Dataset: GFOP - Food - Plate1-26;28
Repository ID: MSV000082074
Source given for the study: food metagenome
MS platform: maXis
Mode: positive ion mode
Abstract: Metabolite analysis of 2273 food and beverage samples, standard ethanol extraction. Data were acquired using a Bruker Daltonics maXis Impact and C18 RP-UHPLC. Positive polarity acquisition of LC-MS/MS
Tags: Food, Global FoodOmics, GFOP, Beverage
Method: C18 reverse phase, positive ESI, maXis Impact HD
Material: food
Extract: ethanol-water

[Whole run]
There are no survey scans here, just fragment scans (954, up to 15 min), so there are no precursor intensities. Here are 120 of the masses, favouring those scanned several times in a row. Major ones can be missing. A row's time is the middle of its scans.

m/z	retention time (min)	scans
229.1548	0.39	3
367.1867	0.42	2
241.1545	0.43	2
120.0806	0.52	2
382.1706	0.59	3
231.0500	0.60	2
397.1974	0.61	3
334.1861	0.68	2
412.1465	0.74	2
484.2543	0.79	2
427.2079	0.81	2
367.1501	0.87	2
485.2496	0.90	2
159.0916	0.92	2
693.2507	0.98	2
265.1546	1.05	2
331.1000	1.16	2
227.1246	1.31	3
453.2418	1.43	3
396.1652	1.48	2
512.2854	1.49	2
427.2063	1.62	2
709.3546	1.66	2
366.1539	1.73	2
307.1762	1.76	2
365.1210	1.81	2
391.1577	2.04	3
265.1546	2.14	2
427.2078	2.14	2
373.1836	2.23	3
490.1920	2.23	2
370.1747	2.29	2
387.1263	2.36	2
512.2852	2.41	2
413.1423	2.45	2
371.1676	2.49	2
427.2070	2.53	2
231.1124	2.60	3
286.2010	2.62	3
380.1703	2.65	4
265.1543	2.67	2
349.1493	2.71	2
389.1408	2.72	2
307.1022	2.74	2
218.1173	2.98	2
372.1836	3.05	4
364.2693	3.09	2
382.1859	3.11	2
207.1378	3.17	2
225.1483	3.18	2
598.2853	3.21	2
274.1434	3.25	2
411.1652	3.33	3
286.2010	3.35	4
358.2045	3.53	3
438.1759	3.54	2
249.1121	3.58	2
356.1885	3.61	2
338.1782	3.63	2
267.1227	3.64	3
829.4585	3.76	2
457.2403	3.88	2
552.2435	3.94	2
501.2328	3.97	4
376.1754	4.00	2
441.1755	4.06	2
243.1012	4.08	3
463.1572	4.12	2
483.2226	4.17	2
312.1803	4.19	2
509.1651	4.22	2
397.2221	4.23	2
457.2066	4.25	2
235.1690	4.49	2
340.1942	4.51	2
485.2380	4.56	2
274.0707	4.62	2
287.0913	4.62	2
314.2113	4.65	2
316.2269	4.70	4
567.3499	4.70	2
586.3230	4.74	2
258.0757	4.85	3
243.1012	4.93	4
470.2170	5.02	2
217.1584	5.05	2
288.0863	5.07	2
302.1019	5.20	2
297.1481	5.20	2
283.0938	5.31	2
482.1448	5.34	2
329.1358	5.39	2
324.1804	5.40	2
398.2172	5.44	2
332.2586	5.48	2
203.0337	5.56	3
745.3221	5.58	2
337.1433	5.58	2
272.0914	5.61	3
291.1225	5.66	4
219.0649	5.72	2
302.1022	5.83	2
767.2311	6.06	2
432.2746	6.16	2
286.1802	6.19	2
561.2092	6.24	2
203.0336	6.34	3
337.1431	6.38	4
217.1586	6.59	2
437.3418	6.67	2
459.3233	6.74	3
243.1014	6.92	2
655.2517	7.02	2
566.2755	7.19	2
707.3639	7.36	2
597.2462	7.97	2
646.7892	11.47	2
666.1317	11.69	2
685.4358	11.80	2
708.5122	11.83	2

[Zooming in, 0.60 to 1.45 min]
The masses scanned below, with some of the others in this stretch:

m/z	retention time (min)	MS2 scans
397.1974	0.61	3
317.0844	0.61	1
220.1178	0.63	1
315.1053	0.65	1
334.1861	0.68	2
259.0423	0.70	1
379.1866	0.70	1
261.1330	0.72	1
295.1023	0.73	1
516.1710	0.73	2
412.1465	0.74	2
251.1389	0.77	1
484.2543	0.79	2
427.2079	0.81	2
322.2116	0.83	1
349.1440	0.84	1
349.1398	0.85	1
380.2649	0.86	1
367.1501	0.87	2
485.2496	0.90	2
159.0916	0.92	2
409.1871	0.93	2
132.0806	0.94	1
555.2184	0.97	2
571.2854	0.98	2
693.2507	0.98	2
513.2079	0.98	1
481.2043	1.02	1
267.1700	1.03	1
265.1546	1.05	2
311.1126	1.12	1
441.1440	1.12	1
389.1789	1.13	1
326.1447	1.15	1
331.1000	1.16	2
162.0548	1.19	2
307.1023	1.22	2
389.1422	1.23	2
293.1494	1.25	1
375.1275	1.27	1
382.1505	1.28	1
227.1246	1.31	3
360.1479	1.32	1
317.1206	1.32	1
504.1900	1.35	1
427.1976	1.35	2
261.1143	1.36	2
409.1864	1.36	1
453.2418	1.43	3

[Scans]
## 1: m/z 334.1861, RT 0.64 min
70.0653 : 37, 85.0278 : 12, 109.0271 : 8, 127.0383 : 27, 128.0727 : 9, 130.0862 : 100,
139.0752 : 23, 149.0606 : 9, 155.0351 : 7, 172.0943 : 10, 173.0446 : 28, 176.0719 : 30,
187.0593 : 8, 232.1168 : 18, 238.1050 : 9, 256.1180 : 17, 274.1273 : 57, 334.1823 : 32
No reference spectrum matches. Candidate ion formulas, none certain: C15H28NO7+ 0.70. By mass alone: 130.0862 C6H12NO2+, 85.0278 C4H5O2+, 70.0653 C4H8N+. Commonly read as 70.0653 (proline immonium), though other structures fit.

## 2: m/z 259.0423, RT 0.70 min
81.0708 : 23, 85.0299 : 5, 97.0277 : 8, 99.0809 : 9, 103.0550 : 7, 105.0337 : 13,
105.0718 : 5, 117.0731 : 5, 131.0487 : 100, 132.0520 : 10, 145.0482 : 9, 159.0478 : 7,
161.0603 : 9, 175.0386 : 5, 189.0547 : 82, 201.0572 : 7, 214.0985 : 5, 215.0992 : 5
Assigned ions: 189.0547 C11H9O3+, 131.0487 C9H7O+. Best ion formula, uncertain: C14H11O3S+. Confidence 0.56.
Ranked candidates for C14H10O3S [M+H]+: 1-benzofuran-2-ylmethyl thiophene-3-carboxylate, O=C(OCc1cc2ccccc2o1)c1ccsc1 (0.08); 1-benzofuran-2-ylmethyl thiophene-2-carboxylate, O=C(OCc1cc2ccccc2o1)c1cccs1 (0.03); something else (0.89)

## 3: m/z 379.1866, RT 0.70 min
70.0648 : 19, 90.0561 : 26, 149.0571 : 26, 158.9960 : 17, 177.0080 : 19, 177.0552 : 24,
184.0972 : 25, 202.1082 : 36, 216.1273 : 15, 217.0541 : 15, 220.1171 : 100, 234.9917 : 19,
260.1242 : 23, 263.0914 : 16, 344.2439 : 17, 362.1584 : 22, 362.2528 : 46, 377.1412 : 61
Peaks explained: 362.1584 C19H24NO6+, 263.0914 C14H15O5+, 220.1171 C9H18NO5+, 184.0972 C9H14NO3+, 177.0552 C10H9O3+, 70.0648 C4H8N+. Best ion formula, uncertain: C19H27N2O6+.

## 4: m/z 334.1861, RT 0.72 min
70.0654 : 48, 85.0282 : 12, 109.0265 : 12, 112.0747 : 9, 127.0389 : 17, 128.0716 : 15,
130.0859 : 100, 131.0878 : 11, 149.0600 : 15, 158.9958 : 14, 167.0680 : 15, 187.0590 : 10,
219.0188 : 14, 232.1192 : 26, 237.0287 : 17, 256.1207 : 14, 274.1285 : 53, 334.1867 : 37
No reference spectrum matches. No confident formula. By mass alone: 130.0859 C6H12NO2+, 127.0389 C6H7O3+, 85.0282 C4H5O2+, 70.0654 C4H8N+. Commonly read as 70.0654 (proline immonium), though other structures fit.

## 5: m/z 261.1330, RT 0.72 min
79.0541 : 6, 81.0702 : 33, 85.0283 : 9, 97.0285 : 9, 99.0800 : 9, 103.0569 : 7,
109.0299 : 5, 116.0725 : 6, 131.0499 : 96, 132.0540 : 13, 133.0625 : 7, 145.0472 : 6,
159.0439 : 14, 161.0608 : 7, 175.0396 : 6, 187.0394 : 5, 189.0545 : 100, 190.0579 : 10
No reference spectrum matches. No confident formula. Mass differences fit C6H12O6 to 81.0702. By mass alone: 97.0285 C5H5O2+, 85.0283 C4H5O2+, 81.0702 C6H9+, 79.0541 C6H7+.

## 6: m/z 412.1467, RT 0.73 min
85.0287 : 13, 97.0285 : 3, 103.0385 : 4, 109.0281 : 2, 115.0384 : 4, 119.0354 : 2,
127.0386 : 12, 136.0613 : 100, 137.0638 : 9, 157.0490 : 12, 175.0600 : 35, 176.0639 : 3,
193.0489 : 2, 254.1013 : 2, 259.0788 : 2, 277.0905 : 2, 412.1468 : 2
Assigned product ions: 175.0600 C7H11O5+, 136.0613 C5H6N5+. Best ion formula, uncertain: C16H22N5O8+. Confidence 0.59.

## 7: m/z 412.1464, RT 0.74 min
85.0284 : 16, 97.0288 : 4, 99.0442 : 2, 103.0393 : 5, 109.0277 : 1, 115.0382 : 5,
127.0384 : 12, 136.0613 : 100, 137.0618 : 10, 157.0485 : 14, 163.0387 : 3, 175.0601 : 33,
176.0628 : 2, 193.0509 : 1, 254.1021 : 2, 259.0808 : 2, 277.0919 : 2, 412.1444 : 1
Fragment formulas: 175.0601 C7H11O5+, 157.0485 C7H9O4+, 136.0613 C5H6N5+, 85.0284 C4H5O2+. Best ion formula, uncertain: C16H22N5O8+. Confidence 0.59.

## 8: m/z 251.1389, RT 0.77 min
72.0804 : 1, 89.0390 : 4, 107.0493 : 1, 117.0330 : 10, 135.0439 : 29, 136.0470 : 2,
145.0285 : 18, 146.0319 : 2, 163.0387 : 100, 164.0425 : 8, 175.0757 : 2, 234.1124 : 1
Assigned product ions: 163.0387 C9H7O3+, 135.0439 C8H7O2+, 117.0330 C8H5O+. Likely Caffeoyl putrescin, NCCCCNC(=O)C=Cc1ccc(O)c(O)c1 (C13H18N2O3, [M+H]+). Confidence 0.88.
Ranked candidates for C13H18N2O3 [M+H]+: Caffeoyl putrescin, NCCCCNC(=O)C=Cc1ccc(O)c(O)c1 (0.88); something else (0.12)

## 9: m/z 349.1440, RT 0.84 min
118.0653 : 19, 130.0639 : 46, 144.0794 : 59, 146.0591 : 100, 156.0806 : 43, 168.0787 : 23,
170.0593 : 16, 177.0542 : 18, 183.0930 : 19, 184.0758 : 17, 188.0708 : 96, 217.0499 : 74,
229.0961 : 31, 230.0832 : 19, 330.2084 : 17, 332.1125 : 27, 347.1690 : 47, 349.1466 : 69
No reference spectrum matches. No confident formula. By mass alone: 156.0806 C11H10N+, 118.0653 C8H8N+.

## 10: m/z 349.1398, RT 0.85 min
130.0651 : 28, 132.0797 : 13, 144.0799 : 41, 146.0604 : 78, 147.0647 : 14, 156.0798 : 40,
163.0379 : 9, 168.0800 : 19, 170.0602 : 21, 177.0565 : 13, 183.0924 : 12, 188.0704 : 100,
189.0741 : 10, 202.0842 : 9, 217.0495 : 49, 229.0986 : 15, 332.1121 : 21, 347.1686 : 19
C17H21N2O6+; most likely C17H20N2O6 as [M+H]+. No structure assigned. Confidence 0.76.

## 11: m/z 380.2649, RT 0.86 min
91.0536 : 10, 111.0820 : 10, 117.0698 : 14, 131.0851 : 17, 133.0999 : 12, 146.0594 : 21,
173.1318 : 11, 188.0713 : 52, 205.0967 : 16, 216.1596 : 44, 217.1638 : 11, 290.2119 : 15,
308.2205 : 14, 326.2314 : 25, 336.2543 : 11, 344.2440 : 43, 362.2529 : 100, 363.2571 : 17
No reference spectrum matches. No confident formula. Mass differences fit H2O to 362.2529, 2 H2O to 344.2440. By mass alone: 173.1318 C13H17+, 131.0851 C10H11+, 117.0698 C9H9+, 91.0536 C7H7+.

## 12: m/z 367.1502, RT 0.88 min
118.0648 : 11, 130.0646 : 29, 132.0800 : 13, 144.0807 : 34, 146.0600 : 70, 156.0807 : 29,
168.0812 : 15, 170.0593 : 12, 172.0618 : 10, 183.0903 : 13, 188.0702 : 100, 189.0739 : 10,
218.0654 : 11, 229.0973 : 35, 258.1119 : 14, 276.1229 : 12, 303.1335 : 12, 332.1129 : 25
Assigned product ions: 229.0973 C13H13N2O2+, 188.0702 C11H10NO2+, 146.0600 C9H8NO+. [M+H]+ of 1-beta-D-Glucopyranosyl-L-tryptophan (C17H22N2O7); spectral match. C(O)C1OC(n2cc(CC(N)C(=O)O)c3ccccc32)C(O)C(O)C1O. Compound class: Nucleosides, nucleotides, and analogues / Nucleoside and nucleotide analogues.

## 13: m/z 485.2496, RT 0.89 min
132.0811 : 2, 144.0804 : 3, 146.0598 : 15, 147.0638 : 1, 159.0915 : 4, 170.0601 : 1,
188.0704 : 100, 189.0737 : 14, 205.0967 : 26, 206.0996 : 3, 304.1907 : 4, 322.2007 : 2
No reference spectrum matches. Candidate ion formulas, none certain: C24H41N2O4S2+ 0.18.

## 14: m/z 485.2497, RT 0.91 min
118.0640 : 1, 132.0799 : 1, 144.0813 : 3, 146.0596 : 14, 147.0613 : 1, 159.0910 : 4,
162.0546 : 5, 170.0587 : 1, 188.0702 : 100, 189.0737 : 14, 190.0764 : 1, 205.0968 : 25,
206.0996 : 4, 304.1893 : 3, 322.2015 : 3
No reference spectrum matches. Candidate ion formulas, none certain: C24H41N2O4S2+ 0.16.

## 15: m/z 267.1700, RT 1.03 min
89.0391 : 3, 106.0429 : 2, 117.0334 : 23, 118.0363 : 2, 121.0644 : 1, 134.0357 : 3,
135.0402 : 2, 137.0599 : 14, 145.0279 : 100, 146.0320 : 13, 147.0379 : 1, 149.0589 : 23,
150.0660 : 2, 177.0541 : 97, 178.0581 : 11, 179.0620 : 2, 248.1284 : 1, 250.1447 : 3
Assigned product ions: 149.0589 C9H9O2+, 145.0279 C9H5O2+, 137.0599 C8H9O2+, 117.0334 C8H5O+. Best ion formula, uncertain: C14H23N2O3+. Confidence 0.68.
Ranked candidates: COc1cc(CCC(=O)NCCCCN)ccc1O as [M+H]+ (0.15); COc1cc(C=CC(=O)NCC(C)C)ccc1O as [M+NH4]+ (0.13); N-butyl-3-(4-hydroxy-3-methoxyphenyl)prop-2-enamide, CCCCNC(=O)C=Cc1ccc(O)c(OC)c1 as [M+NH4]+ (0.04); something else (0.68)

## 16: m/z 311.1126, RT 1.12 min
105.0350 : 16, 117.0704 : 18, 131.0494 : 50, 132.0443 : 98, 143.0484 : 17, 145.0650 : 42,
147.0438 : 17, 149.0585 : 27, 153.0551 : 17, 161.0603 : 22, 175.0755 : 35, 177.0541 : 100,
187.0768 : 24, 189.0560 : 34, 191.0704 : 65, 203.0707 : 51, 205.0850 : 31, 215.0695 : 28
Fragments: 203.0707 C12H11O3+, 191.0704 C11H11O3+, 177.0541 C10H9O3+. C15H19O7+; most likely C15H18O7 as [M+H]+. No structure assigned. Confidence 0.90.

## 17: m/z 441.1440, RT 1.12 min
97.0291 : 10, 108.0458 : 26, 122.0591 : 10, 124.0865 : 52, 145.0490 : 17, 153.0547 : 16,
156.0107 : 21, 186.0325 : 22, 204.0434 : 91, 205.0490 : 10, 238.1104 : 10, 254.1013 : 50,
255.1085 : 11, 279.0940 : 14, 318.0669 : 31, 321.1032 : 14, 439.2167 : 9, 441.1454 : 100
Likely Cc1cc(C)nc(NS(=O)(=O)c2ccc(NC3OC(CO)C(O)C(O)C3O)cc2)n1 (C18H24N4O7S, [M+H]+). Confidence 0.74. Class: Benzene and substituted derivatives.
Ranked candidates for C18H24N4O7S [M+H]+: Cc1cc(C)nc(NS(=O)(=O)c2ccc(NC3OC(CO)C(O)C(O)C3O)cc2)n1 (0.74); something else (0.26)

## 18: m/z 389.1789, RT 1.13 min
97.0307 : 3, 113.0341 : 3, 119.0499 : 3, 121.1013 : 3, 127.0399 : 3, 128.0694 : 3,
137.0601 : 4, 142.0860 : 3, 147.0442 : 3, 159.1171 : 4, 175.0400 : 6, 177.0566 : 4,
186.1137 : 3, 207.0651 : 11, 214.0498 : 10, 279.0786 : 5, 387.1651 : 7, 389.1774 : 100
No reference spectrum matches. No confident formula. By mass alone: 159.1171 C12H15+, 142.0860 C7H12NO2+, 137.0601 C8H9O2+, 121.1013 C9H13+, 113.0341 C4H5N2O2+.

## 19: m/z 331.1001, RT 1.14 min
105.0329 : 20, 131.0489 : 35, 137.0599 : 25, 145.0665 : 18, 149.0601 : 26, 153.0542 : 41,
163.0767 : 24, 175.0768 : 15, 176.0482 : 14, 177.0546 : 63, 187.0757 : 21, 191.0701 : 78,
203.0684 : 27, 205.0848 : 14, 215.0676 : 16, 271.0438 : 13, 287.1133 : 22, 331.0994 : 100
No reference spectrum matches. No confident formula. By mass alone: 153.0542 C8H9O3+, 137.0599 C8H9O2+.

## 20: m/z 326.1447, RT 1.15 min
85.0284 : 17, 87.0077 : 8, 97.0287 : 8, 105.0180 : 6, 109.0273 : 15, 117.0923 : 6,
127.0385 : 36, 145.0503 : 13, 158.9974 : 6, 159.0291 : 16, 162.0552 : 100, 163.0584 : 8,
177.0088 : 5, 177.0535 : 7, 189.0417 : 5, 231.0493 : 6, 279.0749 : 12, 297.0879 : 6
Best ion formula, uncertain: C12H24NO9+. This spectrum alone may not be enough to confirm it. Confidence 0.64.

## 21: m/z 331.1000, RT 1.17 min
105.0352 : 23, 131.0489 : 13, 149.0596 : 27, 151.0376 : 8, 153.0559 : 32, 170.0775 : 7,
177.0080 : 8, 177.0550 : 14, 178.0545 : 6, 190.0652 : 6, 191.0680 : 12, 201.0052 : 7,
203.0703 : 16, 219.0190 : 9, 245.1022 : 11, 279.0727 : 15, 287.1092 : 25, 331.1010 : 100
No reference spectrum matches. No confident formula. Mass differences fit CO2 to 287.1092, C6H12O6 to 151.0376.

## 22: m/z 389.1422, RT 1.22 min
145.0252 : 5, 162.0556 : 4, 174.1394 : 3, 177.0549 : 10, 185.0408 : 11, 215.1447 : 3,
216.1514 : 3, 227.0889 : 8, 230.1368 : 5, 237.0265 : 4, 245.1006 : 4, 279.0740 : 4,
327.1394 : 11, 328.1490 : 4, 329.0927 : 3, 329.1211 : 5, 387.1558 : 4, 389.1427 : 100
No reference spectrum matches. No confident formula. Mass differences fit C2H4O2 to 329.1211, C6H10O5 to 227.0889.

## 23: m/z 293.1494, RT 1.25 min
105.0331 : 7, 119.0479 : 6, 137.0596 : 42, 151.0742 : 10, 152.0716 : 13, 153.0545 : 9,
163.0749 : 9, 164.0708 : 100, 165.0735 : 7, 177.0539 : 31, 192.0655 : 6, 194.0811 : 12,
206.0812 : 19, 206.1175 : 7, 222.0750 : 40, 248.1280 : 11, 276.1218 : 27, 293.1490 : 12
Best ion formula, uncertain: C15H21N2O4+. Confidence 0.78.

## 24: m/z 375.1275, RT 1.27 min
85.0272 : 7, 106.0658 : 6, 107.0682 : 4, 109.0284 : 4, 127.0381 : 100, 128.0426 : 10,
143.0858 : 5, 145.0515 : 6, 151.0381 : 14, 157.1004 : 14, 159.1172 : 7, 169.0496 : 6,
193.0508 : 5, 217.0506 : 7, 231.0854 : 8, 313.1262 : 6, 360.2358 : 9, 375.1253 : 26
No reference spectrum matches. No confident formula. By mass alone: 159.1172 C12H15+, 157.1004 C12H13+, 143.0858 C11H11+.

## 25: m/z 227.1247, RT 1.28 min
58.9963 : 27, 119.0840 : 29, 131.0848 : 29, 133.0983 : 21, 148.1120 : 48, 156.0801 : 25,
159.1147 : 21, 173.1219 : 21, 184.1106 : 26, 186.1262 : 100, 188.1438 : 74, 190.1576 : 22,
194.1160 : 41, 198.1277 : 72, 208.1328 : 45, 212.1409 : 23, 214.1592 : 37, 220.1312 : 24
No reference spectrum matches. No confident formula. By mass alone: 148.1120 C10H14N+.

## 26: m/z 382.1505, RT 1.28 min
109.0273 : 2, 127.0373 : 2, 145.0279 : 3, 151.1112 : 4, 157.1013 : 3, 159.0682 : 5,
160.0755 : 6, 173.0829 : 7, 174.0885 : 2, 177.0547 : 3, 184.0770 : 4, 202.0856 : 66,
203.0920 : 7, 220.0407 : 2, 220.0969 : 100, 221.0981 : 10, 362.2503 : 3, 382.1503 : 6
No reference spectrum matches. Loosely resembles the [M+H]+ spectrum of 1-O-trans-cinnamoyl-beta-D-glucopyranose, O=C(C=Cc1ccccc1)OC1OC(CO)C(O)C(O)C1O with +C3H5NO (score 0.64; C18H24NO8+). No confident formula. Mass differences fit C6H10O5 to 220.0969.

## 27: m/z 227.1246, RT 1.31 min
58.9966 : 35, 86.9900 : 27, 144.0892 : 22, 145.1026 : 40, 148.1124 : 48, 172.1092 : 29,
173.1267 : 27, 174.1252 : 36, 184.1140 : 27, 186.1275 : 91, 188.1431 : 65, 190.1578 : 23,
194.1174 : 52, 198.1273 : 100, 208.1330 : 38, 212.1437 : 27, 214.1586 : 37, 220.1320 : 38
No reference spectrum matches. No confident formula.

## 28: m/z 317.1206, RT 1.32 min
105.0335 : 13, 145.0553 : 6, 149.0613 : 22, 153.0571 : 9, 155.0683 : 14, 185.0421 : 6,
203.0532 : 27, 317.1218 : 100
Peaks explained: 203.0532 C6H12NaO6+, 155.0683 C6H12NaO3+. C12H22NaO8+; most likely C12H22O8 as [M+Na]+. No structure assigned. Confidence 0.97.

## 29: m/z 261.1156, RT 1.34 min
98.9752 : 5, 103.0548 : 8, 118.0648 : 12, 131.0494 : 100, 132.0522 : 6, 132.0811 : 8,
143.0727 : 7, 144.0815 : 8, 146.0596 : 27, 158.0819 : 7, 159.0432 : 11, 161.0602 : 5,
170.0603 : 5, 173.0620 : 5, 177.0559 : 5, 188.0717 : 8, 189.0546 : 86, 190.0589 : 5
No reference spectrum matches. No confident formula. By mass alone: 132.0811 C9H10N+, 118.0648 C8H8N+.

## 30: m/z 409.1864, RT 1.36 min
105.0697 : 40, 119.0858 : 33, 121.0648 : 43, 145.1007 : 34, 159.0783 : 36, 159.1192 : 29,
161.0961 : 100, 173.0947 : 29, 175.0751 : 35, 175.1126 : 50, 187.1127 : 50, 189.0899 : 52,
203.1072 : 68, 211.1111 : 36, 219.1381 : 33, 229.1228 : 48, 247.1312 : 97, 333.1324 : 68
Assigned ions: 333.1324 C18H21O6+, 203.1072 C13H15O2+, 161.0961 C11H13O+. Composition C21H29O8+; not identified further. Confidence 0.98.

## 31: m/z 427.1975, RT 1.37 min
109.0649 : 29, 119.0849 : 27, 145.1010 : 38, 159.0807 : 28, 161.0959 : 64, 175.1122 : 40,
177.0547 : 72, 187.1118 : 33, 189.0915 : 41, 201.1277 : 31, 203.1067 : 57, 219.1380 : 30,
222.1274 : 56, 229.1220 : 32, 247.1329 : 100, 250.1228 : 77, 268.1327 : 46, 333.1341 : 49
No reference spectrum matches. Candidate ion formulas, none certain: C22H27N4O5+ 0.79. Top candidate: [M+H]+ of C22H26N4O5. Assuming C22H27N4O5+: assigned ions: 250.1228 C17H16NO+, 247.1329 C15H19O3+.

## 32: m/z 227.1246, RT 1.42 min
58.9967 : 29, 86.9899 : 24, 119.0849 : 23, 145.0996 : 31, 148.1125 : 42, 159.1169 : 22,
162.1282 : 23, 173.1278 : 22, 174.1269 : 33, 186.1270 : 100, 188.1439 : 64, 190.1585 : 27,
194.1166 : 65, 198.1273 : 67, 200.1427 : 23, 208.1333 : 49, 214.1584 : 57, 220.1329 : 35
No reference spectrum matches. No confident formula.

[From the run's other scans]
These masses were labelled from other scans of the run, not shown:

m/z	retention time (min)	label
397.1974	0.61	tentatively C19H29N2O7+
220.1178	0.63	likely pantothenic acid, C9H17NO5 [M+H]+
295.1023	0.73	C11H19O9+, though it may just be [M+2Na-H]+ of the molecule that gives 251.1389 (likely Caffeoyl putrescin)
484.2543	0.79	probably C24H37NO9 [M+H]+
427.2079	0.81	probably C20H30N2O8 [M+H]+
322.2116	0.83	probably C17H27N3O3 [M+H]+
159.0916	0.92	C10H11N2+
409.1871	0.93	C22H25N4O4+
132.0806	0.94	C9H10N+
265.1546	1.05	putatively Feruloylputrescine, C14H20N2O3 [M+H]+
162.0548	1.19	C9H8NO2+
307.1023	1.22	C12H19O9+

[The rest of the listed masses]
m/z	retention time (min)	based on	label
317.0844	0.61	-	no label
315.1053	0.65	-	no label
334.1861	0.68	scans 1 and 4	no label
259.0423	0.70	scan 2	tentatively C14H11O3S+
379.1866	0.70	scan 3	tentatively C19H27N2O6+
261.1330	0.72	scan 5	no label
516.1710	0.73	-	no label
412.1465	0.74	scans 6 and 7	tentatively C16H22N5O8+
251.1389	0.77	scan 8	likely Caffeoyl putrescin, C13H18N2O3 [M+H]+
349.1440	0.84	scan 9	no label
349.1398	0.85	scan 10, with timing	probably [M+H-H2O]+ of the molecule that gives 367.1501 (putatively 1-beta-D-Glucopyranosyl-L-tryptophan)
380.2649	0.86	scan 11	no label
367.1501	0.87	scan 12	putatively 1-beta-D-Glucopyranosyl-L-tryptophan, C17H22N2O7 [M+H]+
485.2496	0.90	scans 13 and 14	no label
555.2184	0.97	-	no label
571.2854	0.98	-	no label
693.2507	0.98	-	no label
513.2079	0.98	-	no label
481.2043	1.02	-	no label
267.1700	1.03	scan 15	tentatively C14H23N2O3+
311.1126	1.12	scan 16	probably C15H18O7 [M+H]+
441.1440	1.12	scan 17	likely Cc1cc(C)nc(NS(=O)(=O)c2ccc(NC3OC(CO)C(O)C(O)C3O)cc2)n1, C18H24N4O7S [M+H]+
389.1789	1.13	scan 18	no label
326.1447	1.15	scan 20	tentatively C12H24NO9+
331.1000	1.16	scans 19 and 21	no label
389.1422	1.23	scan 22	no label
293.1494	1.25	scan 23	tentatively C15H21N2O4+
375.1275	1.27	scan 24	no label
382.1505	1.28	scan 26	no label
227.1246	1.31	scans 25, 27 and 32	no label
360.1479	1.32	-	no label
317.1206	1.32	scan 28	probably C12H22O8 [M+Na]+
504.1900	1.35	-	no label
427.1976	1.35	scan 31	no label
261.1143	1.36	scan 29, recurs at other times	no label (perhaps background, or a peak's tail)
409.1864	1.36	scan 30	C21H29O8+
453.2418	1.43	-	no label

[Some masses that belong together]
- At 0.87 min, 2 masses probably come from one molecule, putatively 1-beta-D-Glucopyranosyl-L-tryptophan (C17H22N2O7): 367.1501 [M+H]+ and 349.1398 [M+H-H2O]+.